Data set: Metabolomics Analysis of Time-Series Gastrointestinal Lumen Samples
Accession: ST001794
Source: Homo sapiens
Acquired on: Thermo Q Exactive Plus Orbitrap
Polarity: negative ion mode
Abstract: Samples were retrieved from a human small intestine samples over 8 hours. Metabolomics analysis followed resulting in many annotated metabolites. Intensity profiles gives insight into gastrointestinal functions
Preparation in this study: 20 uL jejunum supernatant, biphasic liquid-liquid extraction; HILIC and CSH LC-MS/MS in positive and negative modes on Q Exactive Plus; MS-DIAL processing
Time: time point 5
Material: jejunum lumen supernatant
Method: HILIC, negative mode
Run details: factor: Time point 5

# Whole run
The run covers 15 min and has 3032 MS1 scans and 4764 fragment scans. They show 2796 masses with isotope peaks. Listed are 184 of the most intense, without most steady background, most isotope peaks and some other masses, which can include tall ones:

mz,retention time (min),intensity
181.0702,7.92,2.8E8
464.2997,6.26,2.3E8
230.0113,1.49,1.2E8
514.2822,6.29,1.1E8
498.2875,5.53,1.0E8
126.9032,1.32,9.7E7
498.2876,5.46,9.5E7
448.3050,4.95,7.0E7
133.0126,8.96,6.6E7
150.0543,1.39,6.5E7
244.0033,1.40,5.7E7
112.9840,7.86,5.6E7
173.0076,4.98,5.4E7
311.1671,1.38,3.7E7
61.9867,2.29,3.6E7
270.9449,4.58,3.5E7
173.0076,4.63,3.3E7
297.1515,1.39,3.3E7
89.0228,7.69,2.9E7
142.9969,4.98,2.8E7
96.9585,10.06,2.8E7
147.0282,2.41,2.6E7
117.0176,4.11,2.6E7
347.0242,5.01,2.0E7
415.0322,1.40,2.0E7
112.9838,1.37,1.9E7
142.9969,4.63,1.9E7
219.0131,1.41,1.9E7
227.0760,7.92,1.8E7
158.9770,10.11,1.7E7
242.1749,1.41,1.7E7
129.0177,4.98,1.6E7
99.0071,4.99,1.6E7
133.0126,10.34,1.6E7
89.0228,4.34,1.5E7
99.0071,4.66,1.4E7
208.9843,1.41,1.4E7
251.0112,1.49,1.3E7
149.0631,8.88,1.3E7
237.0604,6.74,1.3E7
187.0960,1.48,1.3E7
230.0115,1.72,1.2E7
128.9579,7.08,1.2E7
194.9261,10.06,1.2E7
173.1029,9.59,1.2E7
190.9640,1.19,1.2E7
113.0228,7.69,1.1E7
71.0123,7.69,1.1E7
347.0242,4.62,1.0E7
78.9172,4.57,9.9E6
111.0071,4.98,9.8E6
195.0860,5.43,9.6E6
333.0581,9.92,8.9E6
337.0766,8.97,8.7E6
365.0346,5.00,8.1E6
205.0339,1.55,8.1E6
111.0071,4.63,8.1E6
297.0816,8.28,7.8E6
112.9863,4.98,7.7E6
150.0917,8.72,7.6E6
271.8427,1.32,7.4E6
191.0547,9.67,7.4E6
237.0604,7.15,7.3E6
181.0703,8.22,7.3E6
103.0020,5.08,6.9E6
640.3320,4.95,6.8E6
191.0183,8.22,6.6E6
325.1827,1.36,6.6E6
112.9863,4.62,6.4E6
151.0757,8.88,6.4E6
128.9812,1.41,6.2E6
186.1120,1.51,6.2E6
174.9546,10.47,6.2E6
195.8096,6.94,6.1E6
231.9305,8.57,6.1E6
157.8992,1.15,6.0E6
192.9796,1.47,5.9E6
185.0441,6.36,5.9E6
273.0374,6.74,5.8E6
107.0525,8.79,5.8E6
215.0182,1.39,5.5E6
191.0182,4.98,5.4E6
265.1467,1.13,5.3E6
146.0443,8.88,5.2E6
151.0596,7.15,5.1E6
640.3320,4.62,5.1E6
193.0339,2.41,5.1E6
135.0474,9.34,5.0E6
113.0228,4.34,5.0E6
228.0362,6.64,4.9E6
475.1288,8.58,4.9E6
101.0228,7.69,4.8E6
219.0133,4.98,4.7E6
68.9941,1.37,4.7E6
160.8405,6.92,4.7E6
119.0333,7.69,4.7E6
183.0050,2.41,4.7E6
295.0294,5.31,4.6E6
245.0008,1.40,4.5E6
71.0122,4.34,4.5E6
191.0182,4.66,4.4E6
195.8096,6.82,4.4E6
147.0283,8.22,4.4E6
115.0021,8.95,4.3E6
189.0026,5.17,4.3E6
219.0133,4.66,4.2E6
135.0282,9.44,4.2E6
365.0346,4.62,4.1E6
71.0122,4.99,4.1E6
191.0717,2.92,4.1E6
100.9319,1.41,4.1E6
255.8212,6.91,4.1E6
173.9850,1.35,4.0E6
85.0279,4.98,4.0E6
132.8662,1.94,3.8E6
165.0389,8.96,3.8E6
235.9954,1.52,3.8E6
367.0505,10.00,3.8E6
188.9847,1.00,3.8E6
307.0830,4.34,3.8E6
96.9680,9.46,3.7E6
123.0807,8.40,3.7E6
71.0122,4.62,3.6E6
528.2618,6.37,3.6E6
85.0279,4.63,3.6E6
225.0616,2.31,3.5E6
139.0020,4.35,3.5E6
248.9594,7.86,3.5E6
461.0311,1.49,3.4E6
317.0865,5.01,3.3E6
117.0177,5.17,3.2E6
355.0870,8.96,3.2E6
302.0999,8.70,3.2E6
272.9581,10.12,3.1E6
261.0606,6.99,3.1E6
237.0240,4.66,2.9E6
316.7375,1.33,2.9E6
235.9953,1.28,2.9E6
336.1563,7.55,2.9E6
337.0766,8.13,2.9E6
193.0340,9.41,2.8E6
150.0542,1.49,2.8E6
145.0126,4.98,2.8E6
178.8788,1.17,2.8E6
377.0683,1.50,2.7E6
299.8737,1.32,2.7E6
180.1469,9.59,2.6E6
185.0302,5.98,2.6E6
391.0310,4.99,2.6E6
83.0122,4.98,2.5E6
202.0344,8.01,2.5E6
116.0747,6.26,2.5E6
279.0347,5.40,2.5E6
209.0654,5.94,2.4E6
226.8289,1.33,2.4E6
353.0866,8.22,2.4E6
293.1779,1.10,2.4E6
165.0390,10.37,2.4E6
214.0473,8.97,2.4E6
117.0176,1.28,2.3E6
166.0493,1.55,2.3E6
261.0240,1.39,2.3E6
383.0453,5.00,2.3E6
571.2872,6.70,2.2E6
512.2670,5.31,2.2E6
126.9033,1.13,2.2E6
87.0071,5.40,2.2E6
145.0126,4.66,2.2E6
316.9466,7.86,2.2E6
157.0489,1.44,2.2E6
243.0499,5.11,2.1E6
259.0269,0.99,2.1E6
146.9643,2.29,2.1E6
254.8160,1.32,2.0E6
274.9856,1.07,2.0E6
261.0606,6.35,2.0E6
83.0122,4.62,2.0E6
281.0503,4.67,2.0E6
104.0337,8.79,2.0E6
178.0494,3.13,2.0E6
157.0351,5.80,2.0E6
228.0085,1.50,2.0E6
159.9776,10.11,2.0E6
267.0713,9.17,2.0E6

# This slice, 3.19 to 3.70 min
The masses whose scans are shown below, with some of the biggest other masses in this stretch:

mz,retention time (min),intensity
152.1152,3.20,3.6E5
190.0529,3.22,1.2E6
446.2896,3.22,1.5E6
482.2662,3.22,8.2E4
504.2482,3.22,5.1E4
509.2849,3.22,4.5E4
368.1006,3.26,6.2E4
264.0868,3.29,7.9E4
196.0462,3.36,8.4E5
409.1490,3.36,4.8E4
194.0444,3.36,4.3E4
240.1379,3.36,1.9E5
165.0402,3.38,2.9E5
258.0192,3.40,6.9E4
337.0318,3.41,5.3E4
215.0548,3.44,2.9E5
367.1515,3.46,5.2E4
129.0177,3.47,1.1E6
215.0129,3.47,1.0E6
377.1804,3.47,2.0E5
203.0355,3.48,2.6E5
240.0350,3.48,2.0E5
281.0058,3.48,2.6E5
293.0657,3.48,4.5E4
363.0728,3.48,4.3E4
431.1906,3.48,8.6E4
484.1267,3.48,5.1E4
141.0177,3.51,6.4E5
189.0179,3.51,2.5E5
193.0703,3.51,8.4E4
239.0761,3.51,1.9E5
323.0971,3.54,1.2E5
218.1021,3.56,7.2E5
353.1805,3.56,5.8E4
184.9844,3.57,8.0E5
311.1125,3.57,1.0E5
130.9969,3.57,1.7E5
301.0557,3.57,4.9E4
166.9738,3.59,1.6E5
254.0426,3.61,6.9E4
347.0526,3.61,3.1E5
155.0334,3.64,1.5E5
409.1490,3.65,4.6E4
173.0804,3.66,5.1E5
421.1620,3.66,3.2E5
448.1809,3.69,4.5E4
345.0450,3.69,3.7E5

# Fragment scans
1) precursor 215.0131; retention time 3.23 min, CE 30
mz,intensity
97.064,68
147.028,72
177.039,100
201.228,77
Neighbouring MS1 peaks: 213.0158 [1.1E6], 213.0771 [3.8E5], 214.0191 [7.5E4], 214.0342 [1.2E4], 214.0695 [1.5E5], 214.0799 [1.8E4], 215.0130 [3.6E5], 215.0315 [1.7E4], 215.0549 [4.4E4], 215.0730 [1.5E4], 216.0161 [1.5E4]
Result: Best ion formula, uncertain: C9H8ClO4-. This ion alone may not settle the call.

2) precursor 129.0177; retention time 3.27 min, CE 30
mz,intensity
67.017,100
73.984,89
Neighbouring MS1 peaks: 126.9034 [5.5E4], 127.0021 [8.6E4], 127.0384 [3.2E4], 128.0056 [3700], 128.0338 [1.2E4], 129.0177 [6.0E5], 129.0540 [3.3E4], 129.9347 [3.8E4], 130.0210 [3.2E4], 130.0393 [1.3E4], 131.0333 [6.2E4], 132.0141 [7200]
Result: Ion formula C5H5O4-; adduct and structure open. Possibly formed in the source.
Fragment ions: 67.017 C4H3O- (CH2O3 lost)

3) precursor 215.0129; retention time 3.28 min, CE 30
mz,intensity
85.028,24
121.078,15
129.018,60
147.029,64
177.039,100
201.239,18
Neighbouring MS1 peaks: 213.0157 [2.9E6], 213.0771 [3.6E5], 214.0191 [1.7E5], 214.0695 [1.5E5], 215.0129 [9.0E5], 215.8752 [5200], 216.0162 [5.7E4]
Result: Best ion formula, uncertain: C9H8ClO4-. This ion alone may not settle the call.

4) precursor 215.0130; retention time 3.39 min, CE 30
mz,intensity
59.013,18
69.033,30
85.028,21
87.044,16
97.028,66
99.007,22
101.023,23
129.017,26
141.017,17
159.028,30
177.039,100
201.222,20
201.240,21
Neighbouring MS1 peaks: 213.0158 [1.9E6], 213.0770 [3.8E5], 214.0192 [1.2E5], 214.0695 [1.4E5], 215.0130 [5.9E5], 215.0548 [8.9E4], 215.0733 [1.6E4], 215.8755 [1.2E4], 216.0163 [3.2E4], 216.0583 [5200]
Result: Fragments with one fitting formula: 87.044 C4H7O2-, 59.013 C2H3O2-.

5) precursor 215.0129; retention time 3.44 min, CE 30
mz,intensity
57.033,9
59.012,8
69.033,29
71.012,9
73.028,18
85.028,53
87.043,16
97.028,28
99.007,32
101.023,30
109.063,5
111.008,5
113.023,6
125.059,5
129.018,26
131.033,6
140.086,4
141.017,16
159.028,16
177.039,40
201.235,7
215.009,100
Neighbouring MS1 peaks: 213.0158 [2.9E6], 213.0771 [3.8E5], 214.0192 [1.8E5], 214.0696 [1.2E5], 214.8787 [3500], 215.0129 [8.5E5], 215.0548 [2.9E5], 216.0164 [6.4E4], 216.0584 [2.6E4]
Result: Fragments with one fitting formula: 73.028 C3H5O2-, 71.012 C3H3O2-, 59.012 C2H3O2-, 57.033 C3H5O-.

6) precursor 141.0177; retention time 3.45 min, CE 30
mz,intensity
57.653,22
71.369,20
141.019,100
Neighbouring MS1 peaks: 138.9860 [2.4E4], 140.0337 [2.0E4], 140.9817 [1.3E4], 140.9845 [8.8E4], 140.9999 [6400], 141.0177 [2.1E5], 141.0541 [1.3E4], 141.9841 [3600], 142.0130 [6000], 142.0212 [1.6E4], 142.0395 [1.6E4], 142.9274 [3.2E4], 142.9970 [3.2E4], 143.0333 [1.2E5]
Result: Best ion formula, uncertain: C6H5O4-. This ion alone may not settle the call.

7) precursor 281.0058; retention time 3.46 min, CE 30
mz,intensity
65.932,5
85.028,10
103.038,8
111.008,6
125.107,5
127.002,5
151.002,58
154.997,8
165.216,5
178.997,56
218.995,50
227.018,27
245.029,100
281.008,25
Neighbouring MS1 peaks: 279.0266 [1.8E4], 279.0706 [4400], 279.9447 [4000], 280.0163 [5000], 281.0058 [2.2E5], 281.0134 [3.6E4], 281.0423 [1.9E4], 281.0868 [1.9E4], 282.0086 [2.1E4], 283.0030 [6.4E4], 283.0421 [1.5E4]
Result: Neutral losses: HCl to 245.029. Fragments with one fitting formula: 103.038 C4H7O3-. Ranked ion formulas (unconfirmed): C9H10ClO8-, score 0.36.

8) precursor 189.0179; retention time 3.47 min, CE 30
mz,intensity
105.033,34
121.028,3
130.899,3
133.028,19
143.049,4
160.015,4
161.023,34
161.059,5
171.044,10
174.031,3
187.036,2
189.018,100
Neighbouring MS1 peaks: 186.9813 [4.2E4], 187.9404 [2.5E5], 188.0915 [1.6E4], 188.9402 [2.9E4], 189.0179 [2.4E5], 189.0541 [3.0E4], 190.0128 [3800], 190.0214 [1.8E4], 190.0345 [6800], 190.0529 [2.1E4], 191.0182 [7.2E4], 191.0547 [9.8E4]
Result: C10H5O4-; most likely C10H6O4 as [M-H]-. No structure assigned.
Candidates for C10H6O4 [M-H]-, with the chance of each: O=C1C(=O)c2ccccc2C(O)=C1O (in silico): 0.14 | 5,8-Dihydroxy-1,4-naphthoquinone, O=C1C=CC(=O)c2c(O)ccc(O)c21: 0.10 | furo[2,3-f][1]benzofuran-4,8-diol, Oc1c2ccoc2c(O)c2ccoc12: 0.05 | 7-hydroxy-1-oxo-1H-isochromene-3-carbaldehyde, O=Cc1cc2ccc(O)cc2c(=O)o1: 0.04 | something else: 0.67
Fragment ions: 105.033 C7H5O- (C3O3 lost) | 133.028 C8H5O2- (C2O2 lost) | 161.023 C9H5O3- (CO lost) | 189.018 C10H5O4- precursor

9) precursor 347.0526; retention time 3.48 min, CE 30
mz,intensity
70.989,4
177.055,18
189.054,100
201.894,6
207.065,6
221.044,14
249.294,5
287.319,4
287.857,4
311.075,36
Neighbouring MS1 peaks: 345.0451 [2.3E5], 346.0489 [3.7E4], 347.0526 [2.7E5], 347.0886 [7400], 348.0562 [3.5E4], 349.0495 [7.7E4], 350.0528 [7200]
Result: Best ion formula, uncertain: C14H16ClO8-.
Fragment ions: 177.055 C10H9O3- (C4H7ClO5 lost) | 189.054 C11H9O3- (C3H7ClO5 lost) | 207.065 C11H11O4- (C3H5ClO4 lost) | 221.044 C11H9O5- (C3H7ClO3 lost) | 311.075 C14H15O8- (HCl lost)

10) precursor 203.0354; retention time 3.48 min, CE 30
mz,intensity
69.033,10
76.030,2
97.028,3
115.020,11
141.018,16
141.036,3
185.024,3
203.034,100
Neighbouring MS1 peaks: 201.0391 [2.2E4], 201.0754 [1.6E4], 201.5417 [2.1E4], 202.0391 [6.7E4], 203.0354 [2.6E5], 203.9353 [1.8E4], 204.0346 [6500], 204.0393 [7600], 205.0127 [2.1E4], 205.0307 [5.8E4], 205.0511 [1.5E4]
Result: Neutral losses: H2O to 185.024. Ranked ion formulas (unconfirmed): C8H11O4S-, score 0.57; C11H7O4-, score 0.43. The first would be C8H12O4S as [M-H]-. Under C8H11O4S-: fragment formulas: 185.024 C8H9O3S-, 141.036 C7H9OS-, 141.018 C6H5O4-, 97.028 C5H5O2-, 69.033 C4H5O-.

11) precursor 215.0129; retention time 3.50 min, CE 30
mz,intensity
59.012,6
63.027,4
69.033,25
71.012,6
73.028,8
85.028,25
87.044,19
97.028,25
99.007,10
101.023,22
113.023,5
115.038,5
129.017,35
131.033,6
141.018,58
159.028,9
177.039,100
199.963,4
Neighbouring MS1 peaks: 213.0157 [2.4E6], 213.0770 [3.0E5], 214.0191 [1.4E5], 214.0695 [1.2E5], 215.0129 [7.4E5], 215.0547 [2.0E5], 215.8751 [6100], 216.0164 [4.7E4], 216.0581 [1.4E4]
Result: Fragments with one fitting formula: 73.028 C3H5O2-, 71.012 C3H3O2-, 59.012 C2H3O2-.

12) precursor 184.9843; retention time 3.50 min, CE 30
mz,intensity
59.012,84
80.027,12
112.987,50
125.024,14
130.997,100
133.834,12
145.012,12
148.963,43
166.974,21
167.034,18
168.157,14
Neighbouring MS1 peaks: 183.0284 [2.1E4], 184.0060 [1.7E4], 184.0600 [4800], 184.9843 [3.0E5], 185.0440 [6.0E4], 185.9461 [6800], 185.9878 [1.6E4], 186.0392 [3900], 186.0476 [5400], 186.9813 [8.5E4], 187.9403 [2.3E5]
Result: Neutral losses: H2O to 166.974, 2 H2O to 148.963. Fragments with one fitting formula: 59.012 C2H3O2-. Ranked ion formulas (unconfirmed): C4H6ClO6-, score 0.13.

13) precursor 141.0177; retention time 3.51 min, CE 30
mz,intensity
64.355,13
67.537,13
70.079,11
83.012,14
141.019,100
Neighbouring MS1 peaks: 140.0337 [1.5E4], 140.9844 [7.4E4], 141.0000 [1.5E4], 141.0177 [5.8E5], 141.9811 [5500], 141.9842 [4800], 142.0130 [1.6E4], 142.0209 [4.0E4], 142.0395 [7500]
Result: Best ion formula, uncertain: C6H5O4-. This ion alone may not settle the call.

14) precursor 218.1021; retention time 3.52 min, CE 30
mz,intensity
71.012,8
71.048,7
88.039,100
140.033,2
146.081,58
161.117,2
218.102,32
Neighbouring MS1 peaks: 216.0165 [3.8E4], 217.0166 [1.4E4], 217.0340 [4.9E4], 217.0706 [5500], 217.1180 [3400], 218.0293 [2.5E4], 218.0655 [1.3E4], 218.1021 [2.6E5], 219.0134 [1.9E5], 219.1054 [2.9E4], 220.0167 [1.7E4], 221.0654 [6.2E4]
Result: pantothenic acid, CC(C)(CO)C(O)C(=O)NCCC(=O)O; C9H17NO5, [M-H]-. No standard was run.
Candidates for C9H17NO5 [M-H]-, with the chance of each: pantothenic acid, CC(C)(CO)C(O)C(=O)NCCC(=O)O: 0.97 | something else: 0.03
Fragment ions: 71.012 C3H3O2- (C6H13NO3 lost) | 71.048 C4H7O- (C5H9NO4 lost) | 88.039 C3H6NO2- (C6H10O3 lost) | 146.081 C6H12NO3- (C3H4O2 lost) | 218.102 C9H16NO5- precursor

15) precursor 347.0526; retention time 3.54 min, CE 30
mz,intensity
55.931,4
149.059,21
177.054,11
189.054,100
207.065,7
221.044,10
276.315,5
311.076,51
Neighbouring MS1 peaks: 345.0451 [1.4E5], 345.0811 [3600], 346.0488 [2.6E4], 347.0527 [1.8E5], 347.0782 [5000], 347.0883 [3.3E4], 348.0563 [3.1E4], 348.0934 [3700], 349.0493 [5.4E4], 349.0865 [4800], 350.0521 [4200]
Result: Best ion formula, uncertain: C14H16ClO8-.
Fragment ions: 149.059 C9H9O2- (C5H7ClO6 lost) | 177.054 C10H9O3- (C4H7ClO5 lost) | 189.054 C11H9O3- (C3H7ClO5 lost) | 207.065 C11H11O4- (C3H5ClO4 lost) | 221.044 C11H9O5- (C3H7ClO3 lost) | 311.076 C14H15O8- (HCl lost)

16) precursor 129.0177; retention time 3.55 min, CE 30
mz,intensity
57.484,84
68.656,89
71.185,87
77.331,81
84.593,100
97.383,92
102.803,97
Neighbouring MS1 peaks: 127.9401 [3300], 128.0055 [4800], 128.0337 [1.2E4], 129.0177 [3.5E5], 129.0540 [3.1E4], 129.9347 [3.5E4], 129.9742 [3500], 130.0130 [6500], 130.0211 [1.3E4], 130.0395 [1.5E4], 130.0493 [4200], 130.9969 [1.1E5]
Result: Best ion formula, uncertain: C5H5O4-. This ion alone may not settle the call. Some main peaks are unassigned, so the spectrum may be mixed.

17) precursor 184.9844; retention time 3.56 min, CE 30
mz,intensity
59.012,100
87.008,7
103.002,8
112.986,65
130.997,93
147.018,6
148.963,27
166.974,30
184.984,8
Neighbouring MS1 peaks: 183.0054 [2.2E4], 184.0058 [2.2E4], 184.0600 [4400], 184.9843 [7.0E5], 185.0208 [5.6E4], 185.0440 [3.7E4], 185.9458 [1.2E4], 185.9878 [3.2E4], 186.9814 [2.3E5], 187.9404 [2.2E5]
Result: Neutral losses: H2O to 166.974, 2 H2O to 148.963. Fragments with one fitting formula: 103.002 C3H3O4-, 87.008 C3H3O3-, 59.012 C2H3O2-. Ranked ion formulas (unconfirmed): C4H6ClO6-, score 0.36.

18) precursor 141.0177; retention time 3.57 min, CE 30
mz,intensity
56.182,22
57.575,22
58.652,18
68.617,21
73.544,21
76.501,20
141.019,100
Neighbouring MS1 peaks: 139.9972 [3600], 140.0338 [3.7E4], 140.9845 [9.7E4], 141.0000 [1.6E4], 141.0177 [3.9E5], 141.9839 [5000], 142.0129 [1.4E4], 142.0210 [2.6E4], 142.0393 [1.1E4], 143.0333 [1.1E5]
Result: Best ion formula, uncertain: C6H5O4-. This ion alone may not settle the call. Some main peaks are unassigned, so the spectrum may be mixed.

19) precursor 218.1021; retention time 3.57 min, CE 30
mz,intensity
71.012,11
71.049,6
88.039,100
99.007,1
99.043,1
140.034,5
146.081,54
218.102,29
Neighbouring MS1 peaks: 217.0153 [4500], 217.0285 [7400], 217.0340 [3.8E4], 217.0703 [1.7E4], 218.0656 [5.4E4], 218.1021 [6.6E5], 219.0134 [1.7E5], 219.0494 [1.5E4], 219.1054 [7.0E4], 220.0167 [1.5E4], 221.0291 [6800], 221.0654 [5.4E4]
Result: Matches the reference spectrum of pantothenic acid. Formula C9H17NO5, ion [M-H]-, structure CC(C)(CO)C(O)C(=O)NCCC(=O)O.
Fragment ions: 71.012 C3H3O2- (C6H13NO3 lost) | 71.049 C4H7O- (C5H9NO4 lost) | 88.039 C3H6NO2- (C6H10O3 lost) | 99.043 C5H7O2- (C4H9NO3 lost) | 146.081 C6H12NO3- (C3H4O2 lost) | 218.102 C9H16NO5- precursor

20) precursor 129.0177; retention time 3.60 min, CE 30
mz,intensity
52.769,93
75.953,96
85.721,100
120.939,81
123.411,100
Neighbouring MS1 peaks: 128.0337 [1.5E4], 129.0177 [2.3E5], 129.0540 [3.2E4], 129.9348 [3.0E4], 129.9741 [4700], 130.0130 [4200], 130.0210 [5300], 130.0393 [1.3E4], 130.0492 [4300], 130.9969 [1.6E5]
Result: Best ion formula, uncertain: C5H5O4-. This ion alone may not settle the call. Some main peaks are unassigned, so the spectrum may be mixed.

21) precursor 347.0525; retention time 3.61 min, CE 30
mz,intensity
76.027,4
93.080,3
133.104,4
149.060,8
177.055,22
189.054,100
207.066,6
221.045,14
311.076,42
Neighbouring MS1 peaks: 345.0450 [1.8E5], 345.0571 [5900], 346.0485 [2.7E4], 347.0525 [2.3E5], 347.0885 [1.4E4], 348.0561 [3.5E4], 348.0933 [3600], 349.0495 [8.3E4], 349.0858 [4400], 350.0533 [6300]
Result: Best ion formula, uncertain: C14H16ClO8-.
Fragment ions: 149.060 C9H9O2- (C5H7ClO6 lost) | 177.055 C10H9O3- (C4H7ClO5 lost) | 189.054 C11H9O3- (C3H7ClO5 lost) | 207.066 C11H11O4- (C3H5ClO4 lost) | 221.045 C11H9O5- (C3H7ClO3 lost) | 311.076 C14H15O8- (HCl lost)

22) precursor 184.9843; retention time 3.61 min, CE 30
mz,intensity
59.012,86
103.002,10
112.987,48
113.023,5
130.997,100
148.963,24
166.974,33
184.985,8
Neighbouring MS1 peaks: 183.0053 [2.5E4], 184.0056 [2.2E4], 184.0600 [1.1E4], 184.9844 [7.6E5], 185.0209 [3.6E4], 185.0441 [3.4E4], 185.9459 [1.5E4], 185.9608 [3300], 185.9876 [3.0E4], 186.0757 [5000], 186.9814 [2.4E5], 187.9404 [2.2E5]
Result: Neutral losses: H2O to 166.974, 2 H2O to 148.963. Fragments with one fitting formula: 103.002 C3H3O4-, 59.012 C2H3O2-. Ranked ion formulas (unconfirmed): C4H6ClO6-, score 0.37.

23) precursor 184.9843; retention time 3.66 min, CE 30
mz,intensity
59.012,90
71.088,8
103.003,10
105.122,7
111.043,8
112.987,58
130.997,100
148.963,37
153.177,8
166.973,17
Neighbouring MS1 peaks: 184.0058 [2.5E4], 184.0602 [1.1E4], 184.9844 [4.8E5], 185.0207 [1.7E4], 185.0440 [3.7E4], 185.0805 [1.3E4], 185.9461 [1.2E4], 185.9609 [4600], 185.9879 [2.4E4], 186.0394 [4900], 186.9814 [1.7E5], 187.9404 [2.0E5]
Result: Neutral losses: H2O to 166.973, 2 H2O to 148.963. Fragments with one fitting formula: 103.003 C3H3O4-, 59.012 C2H3O2-. Ranked ion formulas (unconfirmed): C4H6ClO6-, score 0.31.

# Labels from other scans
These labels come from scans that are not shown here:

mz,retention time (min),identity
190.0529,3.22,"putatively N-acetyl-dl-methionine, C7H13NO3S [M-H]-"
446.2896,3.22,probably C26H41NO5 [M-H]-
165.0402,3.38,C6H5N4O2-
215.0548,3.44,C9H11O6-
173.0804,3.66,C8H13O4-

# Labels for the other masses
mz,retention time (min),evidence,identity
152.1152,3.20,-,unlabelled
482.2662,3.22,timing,probably [M+Cl]- of the molecule that gives 446.2896 (C26H41NO5)
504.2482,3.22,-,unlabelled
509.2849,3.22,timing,probably [M+NO3]- of the molecule that gives 446.2896 (C26H41NO5)
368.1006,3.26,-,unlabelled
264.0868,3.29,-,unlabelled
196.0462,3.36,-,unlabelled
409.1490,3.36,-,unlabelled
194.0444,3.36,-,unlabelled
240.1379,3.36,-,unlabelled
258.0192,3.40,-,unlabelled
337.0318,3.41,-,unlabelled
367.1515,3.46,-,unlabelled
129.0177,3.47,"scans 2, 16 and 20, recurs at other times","probably C5H5O4- (perhaps background, or a peak's tail)"
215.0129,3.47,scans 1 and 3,tentatively C9H8ClO4-
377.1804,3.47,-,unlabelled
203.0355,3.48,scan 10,unlabelled
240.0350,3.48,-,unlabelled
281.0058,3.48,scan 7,unlabelled
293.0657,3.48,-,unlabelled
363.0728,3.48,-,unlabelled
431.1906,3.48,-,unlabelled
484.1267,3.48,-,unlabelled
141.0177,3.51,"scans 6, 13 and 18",tentatively C6H5O4-
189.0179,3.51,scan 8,probably C10H6O4 [M-H]-
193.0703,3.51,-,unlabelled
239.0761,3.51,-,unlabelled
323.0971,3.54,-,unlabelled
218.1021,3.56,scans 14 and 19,"pantothenic acid, C9H17NO5 [M-H]-"
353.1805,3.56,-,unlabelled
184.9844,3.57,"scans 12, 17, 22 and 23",unlabelled
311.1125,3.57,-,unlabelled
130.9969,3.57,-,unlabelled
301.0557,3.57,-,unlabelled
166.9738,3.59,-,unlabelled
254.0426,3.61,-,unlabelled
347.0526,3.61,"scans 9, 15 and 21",tentatively C14H16ClO8-
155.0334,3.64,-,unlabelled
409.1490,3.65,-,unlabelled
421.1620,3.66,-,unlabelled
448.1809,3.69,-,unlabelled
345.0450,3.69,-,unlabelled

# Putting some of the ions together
- At 3.22 min, 3 masses probably come from one molecule, C26H41NO5: 446.2896 [M-H]-, 482.2662 [M+Cl]- and 509.2849 [M+NO3]-.